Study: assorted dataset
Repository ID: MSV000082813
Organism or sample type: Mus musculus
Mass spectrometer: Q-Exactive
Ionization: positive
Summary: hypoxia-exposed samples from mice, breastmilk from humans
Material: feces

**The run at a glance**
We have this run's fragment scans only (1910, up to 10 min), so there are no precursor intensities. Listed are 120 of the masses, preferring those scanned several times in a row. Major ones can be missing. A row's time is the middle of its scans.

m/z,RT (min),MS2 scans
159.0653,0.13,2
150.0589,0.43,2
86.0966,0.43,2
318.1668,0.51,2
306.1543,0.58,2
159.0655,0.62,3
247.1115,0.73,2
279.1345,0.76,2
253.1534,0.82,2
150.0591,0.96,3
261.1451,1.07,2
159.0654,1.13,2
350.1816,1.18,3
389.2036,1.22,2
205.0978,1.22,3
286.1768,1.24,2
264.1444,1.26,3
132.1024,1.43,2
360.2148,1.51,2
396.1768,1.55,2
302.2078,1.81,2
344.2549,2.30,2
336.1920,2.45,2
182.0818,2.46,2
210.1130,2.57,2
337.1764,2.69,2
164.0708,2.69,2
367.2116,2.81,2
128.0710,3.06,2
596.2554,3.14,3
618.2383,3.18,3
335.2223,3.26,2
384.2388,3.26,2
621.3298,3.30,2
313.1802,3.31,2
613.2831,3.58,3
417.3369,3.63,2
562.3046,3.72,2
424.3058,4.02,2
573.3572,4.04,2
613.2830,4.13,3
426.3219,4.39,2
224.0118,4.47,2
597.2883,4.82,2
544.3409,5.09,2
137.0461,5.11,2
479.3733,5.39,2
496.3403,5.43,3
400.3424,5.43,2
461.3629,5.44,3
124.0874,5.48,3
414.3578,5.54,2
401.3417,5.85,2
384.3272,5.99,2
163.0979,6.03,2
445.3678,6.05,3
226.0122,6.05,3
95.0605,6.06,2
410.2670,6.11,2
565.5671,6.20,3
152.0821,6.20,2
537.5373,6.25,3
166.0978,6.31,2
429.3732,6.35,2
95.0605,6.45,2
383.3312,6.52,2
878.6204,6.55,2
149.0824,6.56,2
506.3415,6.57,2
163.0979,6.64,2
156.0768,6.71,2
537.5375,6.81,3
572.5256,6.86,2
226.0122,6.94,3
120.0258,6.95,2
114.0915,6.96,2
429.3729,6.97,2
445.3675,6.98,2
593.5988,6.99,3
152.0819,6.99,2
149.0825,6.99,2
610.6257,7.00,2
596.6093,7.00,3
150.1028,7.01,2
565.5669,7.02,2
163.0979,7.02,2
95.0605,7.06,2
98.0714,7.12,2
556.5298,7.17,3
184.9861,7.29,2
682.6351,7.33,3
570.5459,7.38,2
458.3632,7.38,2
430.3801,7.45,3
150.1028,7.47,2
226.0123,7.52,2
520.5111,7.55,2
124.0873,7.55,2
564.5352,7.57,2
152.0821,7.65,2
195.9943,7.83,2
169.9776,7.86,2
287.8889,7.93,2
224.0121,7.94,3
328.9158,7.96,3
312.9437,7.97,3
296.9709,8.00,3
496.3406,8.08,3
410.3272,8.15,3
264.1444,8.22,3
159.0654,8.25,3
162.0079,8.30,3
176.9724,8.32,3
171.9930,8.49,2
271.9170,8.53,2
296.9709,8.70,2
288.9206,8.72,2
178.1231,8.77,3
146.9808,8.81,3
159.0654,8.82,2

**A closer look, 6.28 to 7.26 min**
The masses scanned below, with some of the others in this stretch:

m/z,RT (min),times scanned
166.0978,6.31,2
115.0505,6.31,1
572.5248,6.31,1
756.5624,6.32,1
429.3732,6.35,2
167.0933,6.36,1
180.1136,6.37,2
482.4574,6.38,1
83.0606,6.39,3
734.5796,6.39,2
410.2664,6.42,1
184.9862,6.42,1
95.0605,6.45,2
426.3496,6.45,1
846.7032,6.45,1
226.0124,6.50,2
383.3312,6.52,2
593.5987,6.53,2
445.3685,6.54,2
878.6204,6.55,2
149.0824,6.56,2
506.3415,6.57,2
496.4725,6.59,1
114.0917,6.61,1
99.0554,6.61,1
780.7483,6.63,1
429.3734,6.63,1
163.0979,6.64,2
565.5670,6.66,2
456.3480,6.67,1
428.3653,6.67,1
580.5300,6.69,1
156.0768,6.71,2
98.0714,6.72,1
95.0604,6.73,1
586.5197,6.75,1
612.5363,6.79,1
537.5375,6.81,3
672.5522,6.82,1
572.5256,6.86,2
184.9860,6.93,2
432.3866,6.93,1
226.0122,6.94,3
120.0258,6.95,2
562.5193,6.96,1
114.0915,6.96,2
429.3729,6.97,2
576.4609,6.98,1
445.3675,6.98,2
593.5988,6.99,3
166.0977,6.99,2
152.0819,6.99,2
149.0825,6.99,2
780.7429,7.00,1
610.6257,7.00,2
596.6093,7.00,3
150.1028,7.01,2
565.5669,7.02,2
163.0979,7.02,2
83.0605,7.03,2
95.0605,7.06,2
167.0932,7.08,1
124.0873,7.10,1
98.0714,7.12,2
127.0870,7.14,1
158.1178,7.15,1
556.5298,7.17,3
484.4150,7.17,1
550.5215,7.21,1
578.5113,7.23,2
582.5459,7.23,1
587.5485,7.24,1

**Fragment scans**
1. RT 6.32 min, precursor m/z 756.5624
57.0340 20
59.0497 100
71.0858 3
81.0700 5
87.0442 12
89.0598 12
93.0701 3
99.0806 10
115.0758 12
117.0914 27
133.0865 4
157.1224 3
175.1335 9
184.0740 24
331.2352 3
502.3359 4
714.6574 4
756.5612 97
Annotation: Likely the lipid HexCer 34:0;O4 (C40H79NO10, [M+Na]+). Another ion of the same compound would help confirm this.
Peak formulas, by exact mass: m/z 57.0340 C3H5O+; m/z 59.0497 C3H7O+; m/z 81.0700 C6H9+; m/z 87.0442 C4H7O2+; m/z 99.0806 C6H11O+; m/z 115.0758 C6H11O2+; m/z 117.0914 C6H13O2+; m/z 175.1335 C9H19O3+; m/z 502.3359 C24H49NNaO8+; m/z 756.5612 C40H79NNaO10+ precursor

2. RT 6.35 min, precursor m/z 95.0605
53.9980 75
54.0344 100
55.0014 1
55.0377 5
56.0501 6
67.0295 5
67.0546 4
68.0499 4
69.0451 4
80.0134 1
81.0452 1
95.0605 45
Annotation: Composition C5H7N2+; not identified further.
Peak formulas, by exact mass: m/z 54.0344 C3H4N+ (C2H3N lost); m/z 56.0501 C3H6N+ (C2HN lost); m/z 67.0295 C3H3N2+ (C2H4 lost); m/z 68.0499 C4H6N+ (HCN lost); m/z 69.0451 C3H5N2+ (C2H2 lost); m/z 95.0605 C5H7N2+ precursor

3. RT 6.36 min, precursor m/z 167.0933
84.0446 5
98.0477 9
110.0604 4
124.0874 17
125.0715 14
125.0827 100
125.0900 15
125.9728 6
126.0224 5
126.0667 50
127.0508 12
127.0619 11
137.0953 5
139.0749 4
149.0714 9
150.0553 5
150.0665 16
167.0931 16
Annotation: Composition C7H11N4O+; not identified further.
Peak formulas, by exact mass: m/z 84.0446 C4H6NO+ (C3H5N3 lost); m/z 110.0604 C6H8NO+ (CH3N3 lost); m/z 124.0874 C6H10N3+ (HNCO lost); m/z 125.0715 C6H9N2O+ (CH2N2 lost); m/z 125.0827 C5H9N4+ (C2H2O lost); m/z 126.0667 C5H8N3O+ (C2H3N lost); m/z 127.0619 C4H7N4O+ (C3H4 lost); m/z 150.0665 C7H8N3O+ (NH3 lost); m/z 167.0931 C7H11N4O+ precursor

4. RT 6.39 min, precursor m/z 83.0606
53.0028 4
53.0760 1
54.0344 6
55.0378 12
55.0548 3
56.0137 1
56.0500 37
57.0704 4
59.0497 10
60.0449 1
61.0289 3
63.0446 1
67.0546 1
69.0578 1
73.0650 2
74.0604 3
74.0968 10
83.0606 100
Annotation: C4H7N2+; most likely C4H6N2 as [M+H]+. No structure assigned.
Peak formulas, by exact mass: m/z 54.0344 C3H4N+ (CH3N lost); m/z 56.0500 C3H6N+ (HCN lost); m/z 83.0606 C4H7N2+ precursor
Possible structures for C4H6N2 [M+H]+ (probability): 1-Methylimidazole, Cn1ccnc1: 36%; 4-methylimidazole, Cc1cnc[nH]1: 7%; something else: 57%

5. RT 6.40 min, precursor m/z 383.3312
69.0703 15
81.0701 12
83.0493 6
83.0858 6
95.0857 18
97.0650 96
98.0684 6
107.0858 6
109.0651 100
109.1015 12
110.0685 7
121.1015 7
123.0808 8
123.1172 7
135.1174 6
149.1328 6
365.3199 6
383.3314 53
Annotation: Composition C27H43O+; not identified further. Likely class: Steroids and steroid derivatives.
Peak formulas, by exact mass: m/z 69.0703 C5H9+; m/z 81.0701 C6H9+; m/z 83.0493 C5H7O+; m/z 83.0858 C6H11+; m/z 95.0857 C7H11+; m/z 97.0650 C6H9O+; m/z 107.0858 C8H11+; m/z 109.0651 C7H9O+; m/z 109.1015 C8H13+; m/z 121.1015 C9H13+; m/z 123.0808 C8H11O+; m/z 123.1172 C9H15+; m/z 135.1174 C10H15+; m/z 149.1328 C11H17+; m/z 365.3199 C27H41+ (H2O lost); m/z 383.3314 C27H43O+ precursor

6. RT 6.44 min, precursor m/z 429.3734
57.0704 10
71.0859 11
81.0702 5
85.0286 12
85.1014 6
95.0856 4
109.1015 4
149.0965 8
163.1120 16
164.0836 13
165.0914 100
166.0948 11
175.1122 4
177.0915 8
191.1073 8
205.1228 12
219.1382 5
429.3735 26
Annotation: Composition C29H49O2+; not identified further. Likely class: Prenol lipids.
Peak formulas, by exact mass: m/z 57.0704 C4H9+; m/z 71.0859 C5H11+; m/z 81.0702 C6H9+; m/z 85.0286 C4H5O2+; m/z 85.1014 C6H13+; m/z 95.0856 C7H11+; m/z 149.0965 C10H13O+; m/z 163.1120 C11H15O+; m/z 164.0836 C10H12O2+•; m/z 165.0914 C10H13O2+; m/z 175.1122 C12H15O+; m/z 177.0915 C11H13O2+; m/z 191.1073 C12H15O2+; m/z 205.1228 C13H17O2+; m/z 219.1382 C14H19O2+; m/z 429.3735 C29H49O2+ precursor
Possible structures for C29H48O2 [M+H]+ (probability): Cc1c(C)c2c(c(C)c1O)CCC(C)(C=CCC(C)CCCC(C)CCCC(C)C)O2: 26%; something else: 74%

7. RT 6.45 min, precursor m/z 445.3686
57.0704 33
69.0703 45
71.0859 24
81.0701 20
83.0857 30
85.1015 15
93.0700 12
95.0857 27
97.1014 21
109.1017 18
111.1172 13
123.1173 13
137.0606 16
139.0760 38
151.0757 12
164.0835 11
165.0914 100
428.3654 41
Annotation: Composition C29H49O3+; not identified further.
Peak formulas, by exact mass: m/z 57.0704 C4H9+; m/z 69.0703 C5H9+; m/z 71.0859 C5H11+; m/z 81.0701 C6H9+; m/z 83.0857 C6H11+; m/z 85.1015 C6H13+; m/z 93.0700 C7H9+; m/z 95.0857 C7H11+; m/z 97.1014 C7H13+; m/z 109.1017 C8H13+; m/z 111.1172 C8H15+; m/z 123.1173 C9H15+; m/z 137.0606 C8H9O2+; m/z 139.0760 C8H11O2+; m/z 151.0757 C9H11O2+; m/z 164.0835 C10H12O2+•; m/z 165.0914 C10H13O2+; m/z 428.3654 C29H48O2+•

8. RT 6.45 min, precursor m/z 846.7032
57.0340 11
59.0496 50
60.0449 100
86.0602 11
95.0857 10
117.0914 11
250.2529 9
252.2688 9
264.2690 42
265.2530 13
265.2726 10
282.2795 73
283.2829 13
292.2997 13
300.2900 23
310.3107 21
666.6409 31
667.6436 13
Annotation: C48H96NO10+; most likely C48H95NO10 as [M+H]+. No structure assigned.
Peak formulas, by exact mass: m/z 57.0340 C3H5O+; m/z 59.0496 C3H7O+; m/z 60.0449 C2H6NO+; m/z 86.0602 C4H8NO+; m/z 95.0857 C7H11+; m/z 117.0914 C6H13O2+; m/z 250.2529 C17H32N+; m/z 252.2688 C17H34N+; m/z 264.2690 C18H34N+; m/z 265.2530 C18H33O+; m/z 282.2795 C18H36NO+; m/z 292.2997 C20H38N+; m/z 300.2900 C18H38NO2+; m/z 310.3107 C20H40NO+; m/z 666.6409 C42H84NO4+

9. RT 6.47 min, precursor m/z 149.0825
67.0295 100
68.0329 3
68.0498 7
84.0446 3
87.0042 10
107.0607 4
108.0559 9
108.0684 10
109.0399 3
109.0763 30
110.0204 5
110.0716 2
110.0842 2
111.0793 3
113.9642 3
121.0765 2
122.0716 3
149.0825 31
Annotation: Composition C7H9N4+; not identified further.
Peak formulas, by exact mass: m/z 67.0295 C3H3N2+ (C4H6N2 lost); m/z 68.0498 C4H6N+ (C3H3N3 lost); m/z 108.0559 C5H6N3+ (C2H3N lost); m/z 109.0763 C6H9N2+ (CN2 lost); m/z 149.0825 C7H9N4+ precursor
Possible structures for C7H8N4 [M+H]+ (probability): (2,6-dimethylpyrimidin-4-yl)cyanamide, Cc1cc(NC#N)nc(C)n1: 8%; Cc1nc(C)nc(CC#N)n1 (in silico): 3%; something else: 89%

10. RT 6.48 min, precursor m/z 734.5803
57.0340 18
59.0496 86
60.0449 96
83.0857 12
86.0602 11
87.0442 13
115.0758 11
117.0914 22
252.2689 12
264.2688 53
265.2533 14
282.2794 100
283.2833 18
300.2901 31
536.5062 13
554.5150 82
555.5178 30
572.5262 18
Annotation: Comes out with scan 1, and the two masses fit one molecule, C40H79NO10, as [M+Na]+ there and [M+H]+ here. That would make the ion C40H80NO10+.
Peak formulas, by exact mass: m/z 57.0340 C3H5O+; m/z 59.0496 C3H7O+; m/z 60.0449 C2H6NO+; m/z 83.0857 C6H11+; m/z 86.0602 C4H8NO+; m/z 87.0442 C4H7O2+; m/z 115.0758 C6H11O2+; m/z 117.0914 C6H13O2+; m/z 252.2689 C17H34N+; m/z 264.2688 C18H34N+; m/z 265.2533 C18H33O+; m/z 282.2794 C18H36NO+; m/z 300.2901 C18H38NO2+; m/z 536.5062 C34H66NO3+; m/z 554.5150 C34H68NO4+; m/z 572.5262 C34H70NO5+

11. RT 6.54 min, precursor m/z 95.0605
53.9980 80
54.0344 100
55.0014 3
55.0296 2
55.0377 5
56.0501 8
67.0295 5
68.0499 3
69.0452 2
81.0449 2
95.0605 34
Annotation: Composition C5H7N2+; not identified further.
Peak formulas, by exact mass: m/z 54.0344 C3H4N+ (C2H3N lost); m/z 56.0501 C3H6N+ (C2HN lost); m/z 67.0295 C3H3N2+ (C2H4 lost); m/z 95.0605 C5H7N2+ precursor

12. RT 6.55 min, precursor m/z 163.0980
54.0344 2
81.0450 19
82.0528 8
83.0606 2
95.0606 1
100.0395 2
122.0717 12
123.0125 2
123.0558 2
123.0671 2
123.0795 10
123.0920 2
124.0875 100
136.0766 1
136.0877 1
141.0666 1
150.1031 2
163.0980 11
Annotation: Composition C8H11N4+; not identified further.
Peak formulas, by exact mass: m/z 81.0450 C4H5N2+ (C4H6N2 lost); m/z 122.0717 C6H8N3+ (C2H3N lost); m/z 123.0795 C6H9N3+•; m/z 124.0875 C6H10N3+ (C2HN lost); m/z 163.0980 C8H11N4+ precursor

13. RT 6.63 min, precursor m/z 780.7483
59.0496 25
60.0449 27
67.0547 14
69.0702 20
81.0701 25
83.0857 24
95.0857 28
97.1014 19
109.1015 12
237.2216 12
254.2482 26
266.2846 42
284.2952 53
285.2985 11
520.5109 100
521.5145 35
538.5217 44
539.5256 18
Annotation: [M+H]+ of C49H97NO5; a weak lead is CCCCCCCCCCCCCCCC(O)C(CO)NC(=O)CC(CCCCCCCCCCCCC)OC(=O)CCCCCCCCCCCCCC or something close to it. Likely class: Fatty Acyls.
Peak formulas, by exact mass: m/z 59.0496 C3H7O+; m/z 60.0449 C2H6NO+; m/z 67.0547 C5H7+; m/z 69.0702 C5H9+; m/z 81.0701 C6H9+; m/z 83.0857 C6H11+; m/z 95.0857 C7H11+; m/z 97.1014 C7H13+; m/z 109.1015 C8H13+; m/z 237.2216 C16H29O+; m/z 254.2482 C16H32NO+; m/z 266.2846 C18H36N+; m/z 284.2952 C18H38NO+; m/z 520.5109 C34H66NO2+; m/z 538.5217 C34H68NO3+
Possible structures for C49H97NO5 [M+H]+ (probability): CCCCCCCCCCCCCCCC(O)C(CO)NC(=O)CC(CCCCCCCCCCCCC)OC(=O)CCCCCCCCCCCCCC: 41%; something else: 59%

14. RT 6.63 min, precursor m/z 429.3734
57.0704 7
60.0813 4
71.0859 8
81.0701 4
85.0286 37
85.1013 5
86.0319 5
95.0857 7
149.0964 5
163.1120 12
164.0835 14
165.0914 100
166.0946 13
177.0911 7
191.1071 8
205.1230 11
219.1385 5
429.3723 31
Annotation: Composition C29H49O2+; not identified further. Likely class: Prenol lipids.
Peak formulas, by exact mass: m/z 57.0704 C4H9+; m/z 71.0859 C5H11+; m/z 85.0286 C4H5O2+; m/z 85.1013 C6H13+; m/z 95.0857 C7H11+; m/z 149.0964 C10H13O+; m/z 163.1120 C11H15O+; m/z 164.0835 C10H12O2+•; m/z 165.0914 C10H13O2+; m/z 177.0911 C11H13O2+; m/z 191.1071 C12H15O2+; m/z 205.1230 C13H17O2+; m/z 219.1385 C14H19O2+; m/z 429.3723 C29H49O2+ precursor

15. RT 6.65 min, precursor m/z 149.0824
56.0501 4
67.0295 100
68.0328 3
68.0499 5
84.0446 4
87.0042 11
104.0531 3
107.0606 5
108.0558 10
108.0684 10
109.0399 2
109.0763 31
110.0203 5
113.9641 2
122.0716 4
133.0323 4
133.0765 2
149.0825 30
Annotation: Composition C7H9N4+; not identified further.
Peak formulas, by exact mass: m/z 67.0295 C3H3N2+ (C4H6N2 lost); m/z 68.0499 C4H6N+ (C3H3N3 lost); m/z 107.0606 C6H7N2+ (CH2N2 lost); m/z 108.0558 C5H6N3+ (C2H3N lost); m/z 108.0684 C6H8N2+•; m/z 109.0763 C6H9N2+ (CN2 lost); m/z 149.0825 C7H9N4+ precursor

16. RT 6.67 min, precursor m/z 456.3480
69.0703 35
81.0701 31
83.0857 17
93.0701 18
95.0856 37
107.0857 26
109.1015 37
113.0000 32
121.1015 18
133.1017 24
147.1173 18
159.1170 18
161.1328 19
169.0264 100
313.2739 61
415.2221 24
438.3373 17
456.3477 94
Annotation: Composition C29H46NO3+; not identified further. Likely class: Steroids and steroid derivatives.
Peak formulas, by exact mass: m/z 69.0703 C5H9+; m/z 81.0701 C6H9+; m/z 83.0857 C6H11+; m/z 93.0701 C7H9+; m/z 95.0856 C7H11+; m/z 107.0857 C8H11+; m/z 109.1015 C8H13+; m/z 121.1015 C9H13+; m/z 133.1017 C10H13+; m/z 147.1173 C11H15+; m/z 159.1170 C12H15+; m/z 161.1328 C12H17+; m/z 313.2739 C19H37O3+; m/z 438.3373 C29H44NO2+ (H2O lost); m/z 456.3477 C29H46NO3+ precursor

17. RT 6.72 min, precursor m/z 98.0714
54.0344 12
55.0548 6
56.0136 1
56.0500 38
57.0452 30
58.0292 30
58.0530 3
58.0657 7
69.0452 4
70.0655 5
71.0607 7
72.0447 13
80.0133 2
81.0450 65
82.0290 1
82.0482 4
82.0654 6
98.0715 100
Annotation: Composition C4H8N3+; not identified further.
Peak formulas, by exact mass: m/z 54.0344 C3H4N+ (CH4N2 lost); m/z 56.0500 C3H6N+ (CH2N2 lost); m/z 57.0452 C2H5N2+ (C2H3N lost); m/z 58.0657 C3H8N+ (CN2 lost); m/z 69.0452 C3H5N2+ (CH3N lost); m/z 71.0607 C3H7N2+ (HCN lost); m/z 81.0450 C4H5N2+ (NH3 lost); m/z 98.0715 C4H8N3+ precursor

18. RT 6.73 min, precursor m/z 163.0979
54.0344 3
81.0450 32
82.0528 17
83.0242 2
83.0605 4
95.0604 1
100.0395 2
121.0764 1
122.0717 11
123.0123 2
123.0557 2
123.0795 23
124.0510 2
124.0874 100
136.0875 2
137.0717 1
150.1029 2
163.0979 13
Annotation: Composition C8H11N4+; not identified further.
Peak formulas, by exact mass: m/z 81.0450 C4H5N2+ (C4H6N2 lost); m/z 122.0717 C6H8N3+ (C2H3N lost); m/z 123.0795 C6H9N3+•; m/z 124.0874 C6H10N3+ (C2HN lost); m/z 163.0979 C8H11N4+ precursor

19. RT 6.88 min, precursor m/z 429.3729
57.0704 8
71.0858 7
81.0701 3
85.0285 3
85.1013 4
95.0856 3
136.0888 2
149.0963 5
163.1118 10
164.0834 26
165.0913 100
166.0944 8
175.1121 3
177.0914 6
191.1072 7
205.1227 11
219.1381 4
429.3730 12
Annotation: Composition C29H49O2+; not identified further. Likely class: Prenol lipids.
Peak formulas, by exact mass: m/z 57.0704 C4H9+; m/z 71.0858 C5H11+; m/z 149.0963 C10H13O+; m/z 163.1118 C11H15O+; m/z 164.0834 C10H12O2+•; m/z 165.0913 C10H13O2+; m/z 177.0914 C11H13O2+; m/z 191.1072 C12H15O2+; m/z 205.1227 C13H17O2+; m/z 429.3730 C29H49O2+ precursor
Possible structures for C29H48O2 [M+H]+ (probability): Cc1c(C)c2c(c(C)c1O)CCC(C)(C=CCC(C)CCCC(C)CCCC(C)C)O2: 26%; something else: 74%

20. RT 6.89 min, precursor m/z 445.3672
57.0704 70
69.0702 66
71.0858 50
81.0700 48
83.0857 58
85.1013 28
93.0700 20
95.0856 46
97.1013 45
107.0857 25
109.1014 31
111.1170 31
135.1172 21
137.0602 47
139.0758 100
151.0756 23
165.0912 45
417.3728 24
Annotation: Composition C29H49O3+; not identified further. Likely class: Prenol lipids.
Peak formulas, by exact mass: m/z 57.0704 C4H9+; m/z 69.0702 C5H9+; m/z 71.0858 C5H11+; m/z 81.0700 C6H9+; m/z 83.0857 C6H11+; m/z 85.1013 C6H13+; m/z 93.0700 C7H9+; m/z 95.0856 C7H11+; m/z 97.1013 C7H13+; m/z 107.0857 C8H11+; m/z 109.1014 C8H13+; m/z 111.1170 C8H15+; m/z 135.1172 C10H15+; m/z 137.0602 C8H9O2+; m/z 139.0758 C8H11O2+; m/z 151.0756 C9H11O2+; m/z 165.0912 C10H13O2+; m/z 417.3728 C28H49O2+ (CO lost)

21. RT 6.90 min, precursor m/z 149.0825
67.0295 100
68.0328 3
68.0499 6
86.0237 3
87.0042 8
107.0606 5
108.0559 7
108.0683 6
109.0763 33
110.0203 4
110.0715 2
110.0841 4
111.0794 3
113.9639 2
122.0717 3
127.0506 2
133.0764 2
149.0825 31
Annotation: Composition C7H9N4+; not identified further.
Peak formulas, by exact mass: m/z 67.0295 C3H3N2+ (C4H6N2 lost); m/z 68.0499 C4H6N+ (C3H3N3 lost); m/z 107.0606 C6H7N2+ (CH2N2 lost); m/z 108.0559 C5H6N3+ (C2H3N lost); m/z 109.0763 C6H9N2+ (CN2 lost); m/z 149.0825 C7H9N4+ precursor

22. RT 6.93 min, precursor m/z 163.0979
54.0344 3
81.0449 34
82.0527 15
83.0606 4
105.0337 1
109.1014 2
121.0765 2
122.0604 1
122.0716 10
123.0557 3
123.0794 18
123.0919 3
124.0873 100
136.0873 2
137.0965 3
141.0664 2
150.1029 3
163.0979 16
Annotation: Composition C8H11N4+; not identified further.
Peak formulas, by exact mass: m/z 81.0449 C4H5N2+ (C4H6N2 lost); m/z 83.0606 C4H7N2+ (C4H4N2 lost); m/z 122.0716 C6H8N3+ (C2H3N lost); m/z 123.0794 C6H9N3+•; m/z 124.0873 C6H10N3+ (C2HN lost); m/z 163.0979 C8H11N4+ precursor

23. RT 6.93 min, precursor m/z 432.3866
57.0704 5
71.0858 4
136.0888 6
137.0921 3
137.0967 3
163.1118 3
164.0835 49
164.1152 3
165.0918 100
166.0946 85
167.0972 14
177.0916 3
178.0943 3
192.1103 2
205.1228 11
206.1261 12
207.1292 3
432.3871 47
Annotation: Low-mass fragments fit 165.0918 C10H13O2+, 57.0704 C4H9+. No formula scored well. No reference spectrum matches.

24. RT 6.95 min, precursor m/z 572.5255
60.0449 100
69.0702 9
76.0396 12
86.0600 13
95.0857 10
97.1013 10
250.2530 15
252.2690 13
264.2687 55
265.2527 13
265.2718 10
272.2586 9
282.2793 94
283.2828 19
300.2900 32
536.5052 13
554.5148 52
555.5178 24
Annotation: C34H70NO5+; most likely C34H69NO5 as [M+H]+. No structure assigned. Likely class: Sphingolipids.
Peak formulas, by exact mass: m/z 60.0449 C2H6NO+; m/z 69.0702 C5H9+; m/z 76.0396 C2H6NO2+; m/z 86.0600 C4H8NO+; m/z 95.0857 C7H11+; m/z 97.1013 C7H13+; m/z 250.2530 C17H32N+; m/z 252.2690 C17H34N+; m/z 264.2687 C18H34N+; m/z 265.2527 C18H33O+; m/z 272.2586 C16H34NO2+; m/z 282.2793 C18H36NO+; m/z 300.2900 C18H38NO2+; m/z 536.5052 C34H66NO3+ (2 H2O lost); m/z 554.5148 C34H68NO4+ (H2O lost)

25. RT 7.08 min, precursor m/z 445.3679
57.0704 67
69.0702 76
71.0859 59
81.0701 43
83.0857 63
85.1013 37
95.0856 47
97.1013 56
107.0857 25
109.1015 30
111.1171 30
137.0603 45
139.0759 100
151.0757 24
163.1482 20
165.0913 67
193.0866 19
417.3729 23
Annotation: Composition C29H49O3+; not identified further.
Peak formulas, by exact mass: m/z 57.0704 C4H9+; m/z 69.0702 C5H9+; m/z 71.0859 C5H11+; m/z 81.0701 C6H9+; m/z 83.0857 C6H11+; m/z 85.1013 C6H13+; m/z 95.0856 C7H11+; m/z 97.1013 C7H13+; m/z 107.0857 C8H11+; m/z 109.1015 C8H13+; m/z 111.1171 C8H15+; m/z 137.0603 C8H9O2+; m/z 139.0759 C8H11O2+; m/z 151.0757 C9H11O2+; m/z 163.1482 C12H19+; m/z 165.0913 C10H13O2+; m/z 193.0866 C11H13O3+; m/z 417.3729 C28H49O2+ (CO lost)

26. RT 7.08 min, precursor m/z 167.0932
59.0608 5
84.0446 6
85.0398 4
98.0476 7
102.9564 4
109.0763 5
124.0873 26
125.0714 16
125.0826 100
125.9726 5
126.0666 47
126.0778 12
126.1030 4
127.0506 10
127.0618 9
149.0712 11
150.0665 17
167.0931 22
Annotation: Composition C7H11N4O+; not identified further.
Peak formulas, by exact mass: m/z 59.0608 C2H7N2+; m/z 84.0446 C4H6NO+ (C3H5N3 lost); m/z 85.0398 C3H5N2O+ (C4H6N2 lost); m/z 109.0763 C6H9N2+ (CH2N2O lost); m/z 124.0873 C6H10N3+ (HNCO lost); m/z 125.0714 C6H9N2O+ (CH2N2 lost); m/z 125.0826 C5H9N4+ (C2H2O lost); m/z 126.0666 C5H8N3O+ (C2H3N lost); m/z 127.0618 C4H7N4O+ (C3H4 lost); m/z 150.0665 C7H8N3O+ (NH3 lost); m/z 167.0931 C7H11N4O+ precursor

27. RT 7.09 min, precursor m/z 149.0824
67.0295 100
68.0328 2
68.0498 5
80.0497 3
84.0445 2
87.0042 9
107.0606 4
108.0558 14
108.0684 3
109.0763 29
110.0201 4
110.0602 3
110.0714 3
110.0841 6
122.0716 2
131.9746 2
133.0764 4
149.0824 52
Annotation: Composition C7H9N4+; not identified further.
Peak formulas, by exact mass: m/z 67.0295 C3H3N2+ (C4H6N2 lost); m/z 68.0498 C4H6N+ (C3H3N3 lost); m/z 108.0558 C5H6N3+ (C2H3N lost); m/z 109.0763 C6H9N2+ (CN2 lost); m/z 149.0824 C7H9N4+ precursor
Possible structures for C7H8N4 [M+H]+ (probability): (2,6-dimethylpyrimidin-4-yl)cyanamide, Cc1cc(NC#N)nc(C)n1: 8%; Cc1nc(C)nc(CC#N)n1 (in silico): 3%; something else: 89%

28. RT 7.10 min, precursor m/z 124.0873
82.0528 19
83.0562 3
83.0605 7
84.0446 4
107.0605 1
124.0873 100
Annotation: Composition C6H10N3+; not identified further.
Peak formulas, by exact mass: m/z 83.0605 C4H7N2+ (C2H3N lost); m/z 107.0605 C6H7N2+ (NH3 lost); m/z 124.0873 C6H10N3+ precursor

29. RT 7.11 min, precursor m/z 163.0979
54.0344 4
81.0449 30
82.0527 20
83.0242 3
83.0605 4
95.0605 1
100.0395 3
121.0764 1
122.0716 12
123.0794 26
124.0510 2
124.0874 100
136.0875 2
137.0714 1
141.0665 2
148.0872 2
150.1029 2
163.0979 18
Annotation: Composition C8H11N4+; not identified further.
Peak formulas, by exact mass: m/z 81.0449 C4H5N2+ (C4H6N2 lost); m/z 122.0716 C6H8N3+ (C2H3N lost); m/z 123.0794 C6H9N3+•; m/z 124.0874 C6H10N3+ (C2HN lost); m/z 163.0979 C8H11N4+ precursor

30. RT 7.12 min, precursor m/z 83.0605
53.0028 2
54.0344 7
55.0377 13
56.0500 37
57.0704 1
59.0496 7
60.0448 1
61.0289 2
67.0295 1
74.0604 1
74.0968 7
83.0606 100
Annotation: C4H7N2+; most likely C4H6N2 as [M+H]+. No structure assigned.
Peak formulas, by exact mass: m/z 54.0344 C3H4N+ (CH3N lost); m/z 56.0500 C3H6N+ (HCN lost); m/z 83.0606 C4H7N2+ precursor
Possible structures for C4H6N2 [M+H]+ (probability): 1-Methylimidazole, Cn1ccnc1: 36%; 4-methylimidazole, Cc1cnc[nH]1: 7%; something else: 57%

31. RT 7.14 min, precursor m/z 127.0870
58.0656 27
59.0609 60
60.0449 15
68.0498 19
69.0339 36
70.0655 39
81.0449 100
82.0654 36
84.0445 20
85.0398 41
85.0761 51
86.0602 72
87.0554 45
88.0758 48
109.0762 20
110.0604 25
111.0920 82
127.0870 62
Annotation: Composition C6H11N2O+; not identified further.
Peak formulas, by exact mass: m/z 58.0656 C3H8N+ (C3H3NO lost); m/z 59.0609 C2H7N2+ (C4H4O lost); m/z 60.0449 C2H6NO+ (C4H5N lost); m/z 68.0498 C4H6N+ (C2H5NO lost); m/z 69.0339 C4H5O+ (C2H6N2 lost); m/z 70.0655 C4H8N+ (C2H3NO lost); m/z 81.0449 C4H5N2+ (C2H6O lost); m/z 82.0654 C5H8N+ (CH3NO lost); m/z 84.0445 C4H6NO+ (C2H5N lost); m/z 85.0398 C3H5N2O+ (C3H6 lost); m/z 85.0761 C4H9N2+ (C2H2O lost); m/z 86.0602 C4H8NO+ (C2H3N lost); m/z 87.0554 C3H7N2O+ (C3H4 lost); m/z 88.0758 C4H10NO+ (C2HN lost); m/z 109.0762 C6H9N2+ (H2O lost); m/z 110.0604 C6H8NO+ (NH3 lost); m/z 127.0870 C6H11N2O+ precursor

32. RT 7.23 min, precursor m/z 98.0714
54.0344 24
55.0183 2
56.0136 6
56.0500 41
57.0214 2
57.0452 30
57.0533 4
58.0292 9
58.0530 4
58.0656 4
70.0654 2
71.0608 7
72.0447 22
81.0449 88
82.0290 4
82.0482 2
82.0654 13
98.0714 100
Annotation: Composition C4H8N3+; not identified further.
Peak formulas, by exact mass: m/z 54.0344 C3H4N+ (CH4N2 lost); m/z 56.0500 C3H6N+ (CH2N2 lost); m/z 57.0452 C2H5N2+ (C2H3N lost); m/z 58.0656 C3H8N+ (CN2 lost); m/z 71.0608 C3H7N2+ (HCN lost); m/z 81.0449 C4H5N2+ (NH3 lost); m/z 98.0714 C4H8N3+ precursor

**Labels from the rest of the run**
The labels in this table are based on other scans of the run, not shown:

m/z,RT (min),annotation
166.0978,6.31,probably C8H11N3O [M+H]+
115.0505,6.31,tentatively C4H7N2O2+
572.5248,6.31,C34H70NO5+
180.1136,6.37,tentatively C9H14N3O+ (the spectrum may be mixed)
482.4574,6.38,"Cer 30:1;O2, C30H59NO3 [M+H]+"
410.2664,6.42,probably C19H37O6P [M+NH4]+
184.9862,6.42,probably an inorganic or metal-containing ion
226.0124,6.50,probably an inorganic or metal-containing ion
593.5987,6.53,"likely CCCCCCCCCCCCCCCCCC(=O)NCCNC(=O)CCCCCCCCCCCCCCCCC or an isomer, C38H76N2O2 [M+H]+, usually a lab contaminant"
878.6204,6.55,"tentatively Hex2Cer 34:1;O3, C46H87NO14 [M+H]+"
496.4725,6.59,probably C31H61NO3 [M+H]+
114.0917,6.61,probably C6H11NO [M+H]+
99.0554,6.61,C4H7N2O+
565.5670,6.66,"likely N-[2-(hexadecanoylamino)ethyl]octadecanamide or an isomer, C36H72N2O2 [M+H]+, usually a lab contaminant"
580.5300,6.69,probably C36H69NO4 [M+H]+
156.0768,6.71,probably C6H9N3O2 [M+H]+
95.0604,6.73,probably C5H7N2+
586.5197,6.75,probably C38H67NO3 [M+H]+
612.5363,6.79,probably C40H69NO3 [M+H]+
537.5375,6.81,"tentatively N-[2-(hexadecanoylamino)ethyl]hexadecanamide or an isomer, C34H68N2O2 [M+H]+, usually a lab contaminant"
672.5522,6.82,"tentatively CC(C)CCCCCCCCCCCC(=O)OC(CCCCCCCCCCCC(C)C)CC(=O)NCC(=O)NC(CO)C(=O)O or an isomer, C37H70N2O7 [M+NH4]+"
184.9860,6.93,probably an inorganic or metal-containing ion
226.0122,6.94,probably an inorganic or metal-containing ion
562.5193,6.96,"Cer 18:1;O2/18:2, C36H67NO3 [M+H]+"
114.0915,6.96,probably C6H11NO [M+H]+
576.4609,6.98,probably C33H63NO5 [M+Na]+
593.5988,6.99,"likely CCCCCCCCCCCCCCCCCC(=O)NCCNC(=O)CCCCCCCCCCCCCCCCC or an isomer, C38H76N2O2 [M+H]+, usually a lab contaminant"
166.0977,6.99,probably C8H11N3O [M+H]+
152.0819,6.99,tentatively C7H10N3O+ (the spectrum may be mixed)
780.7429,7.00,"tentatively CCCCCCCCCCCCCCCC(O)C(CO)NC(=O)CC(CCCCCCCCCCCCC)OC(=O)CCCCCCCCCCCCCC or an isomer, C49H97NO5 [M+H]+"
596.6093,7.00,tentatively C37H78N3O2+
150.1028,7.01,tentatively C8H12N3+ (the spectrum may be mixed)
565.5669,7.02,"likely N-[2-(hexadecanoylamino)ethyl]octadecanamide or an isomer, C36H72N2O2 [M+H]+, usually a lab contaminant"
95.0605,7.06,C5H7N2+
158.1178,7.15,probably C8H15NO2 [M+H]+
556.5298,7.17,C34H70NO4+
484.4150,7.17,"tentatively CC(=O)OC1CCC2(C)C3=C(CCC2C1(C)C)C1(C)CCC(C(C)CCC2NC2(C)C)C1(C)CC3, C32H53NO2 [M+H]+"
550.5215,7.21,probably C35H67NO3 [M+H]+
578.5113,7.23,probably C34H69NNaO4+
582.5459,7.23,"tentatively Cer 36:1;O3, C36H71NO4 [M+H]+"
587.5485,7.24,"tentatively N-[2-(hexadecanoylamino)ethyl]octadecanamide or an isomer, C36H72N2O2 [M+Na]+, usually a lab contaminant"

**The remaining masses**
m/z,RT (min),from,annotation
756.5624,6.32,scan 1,"likely HexCer 34:0;O4, C40H79NO10 [M+Na]+"
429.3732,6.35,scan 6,C29H49O2+
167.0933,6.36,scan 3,C7H11N4O+
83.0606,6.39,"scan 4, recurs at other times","probably C4H6N2 [M+H]+ (perhaps background, or a peak's tail)"
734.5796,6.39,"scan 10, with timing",probably [M+H]+ of the molecule that gives 756.5624 (likely HexCer 34:0;O4)
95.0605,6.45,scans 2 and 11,C5H7N2+
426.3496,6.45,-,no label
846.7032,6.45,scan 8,probably C48H95NO10 [M+H]+
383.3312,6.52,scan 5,C27H43O+
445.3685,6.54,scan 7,C29H49O3+
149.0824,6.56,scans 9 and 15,C7H9N4+
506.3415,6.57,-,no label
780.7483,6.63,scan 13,"tentatively CCCCCCCCCCCCCCCC(O)C(CO)NC(=O)CC(CCCCCCCCCCCCC)OC(=O)CCCCCCCCCCCCCC or an isomer, C49H97NO5 [M+H]+"
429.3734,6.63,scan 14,C29H49O2+
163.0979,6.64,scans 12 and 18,C8H11N4+
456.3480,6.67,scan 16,C29H46NO3+
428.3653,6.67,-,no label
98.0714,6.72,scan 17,C4H8N3+
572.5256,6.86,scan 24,probably C34H69NO5 [M+H]+
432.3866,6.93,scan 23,no label
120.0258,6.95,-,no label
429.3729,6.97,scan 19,C29H49O2+
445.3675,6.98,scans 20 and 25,C29H49O3+
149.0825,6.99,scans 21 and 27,C7H9N4+
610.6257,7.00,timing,"probably [M+NH4]+ of the molecule that gives 593.5988 (C38H76N2O2), usually a lab contaminant"
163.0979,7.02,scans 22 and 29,C8H11N4+
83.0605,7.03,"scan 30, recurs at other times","probably C4H6N2 [M+H]+ (perhaps background, or a peak's tail)"
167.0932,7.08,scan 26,C7H11N4O+
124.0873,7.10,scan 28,C6H10N3+
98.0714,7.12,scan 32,C4H8N3+
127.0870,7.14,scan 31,C6H11N2O+

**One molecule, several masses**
- At 6.32 min, 2 masses probably come from one molecule, likely HexCer 34:0;O4 (C40H79NO10): 756.5624 [M+Na]+ and 734.5796 [M+H]+.
- At 6.99 min, 2 masses probably come from one molecule, likely CCCCCCCCCCCCCCCCCC(=O)NCCNC(=O)CCCCCCCCCCCCCCCCC or an isomer (C38H76N2O2), usually a lab contaminant: 593.5988 [M+H]+ and 610.6257 [M+NH4]+.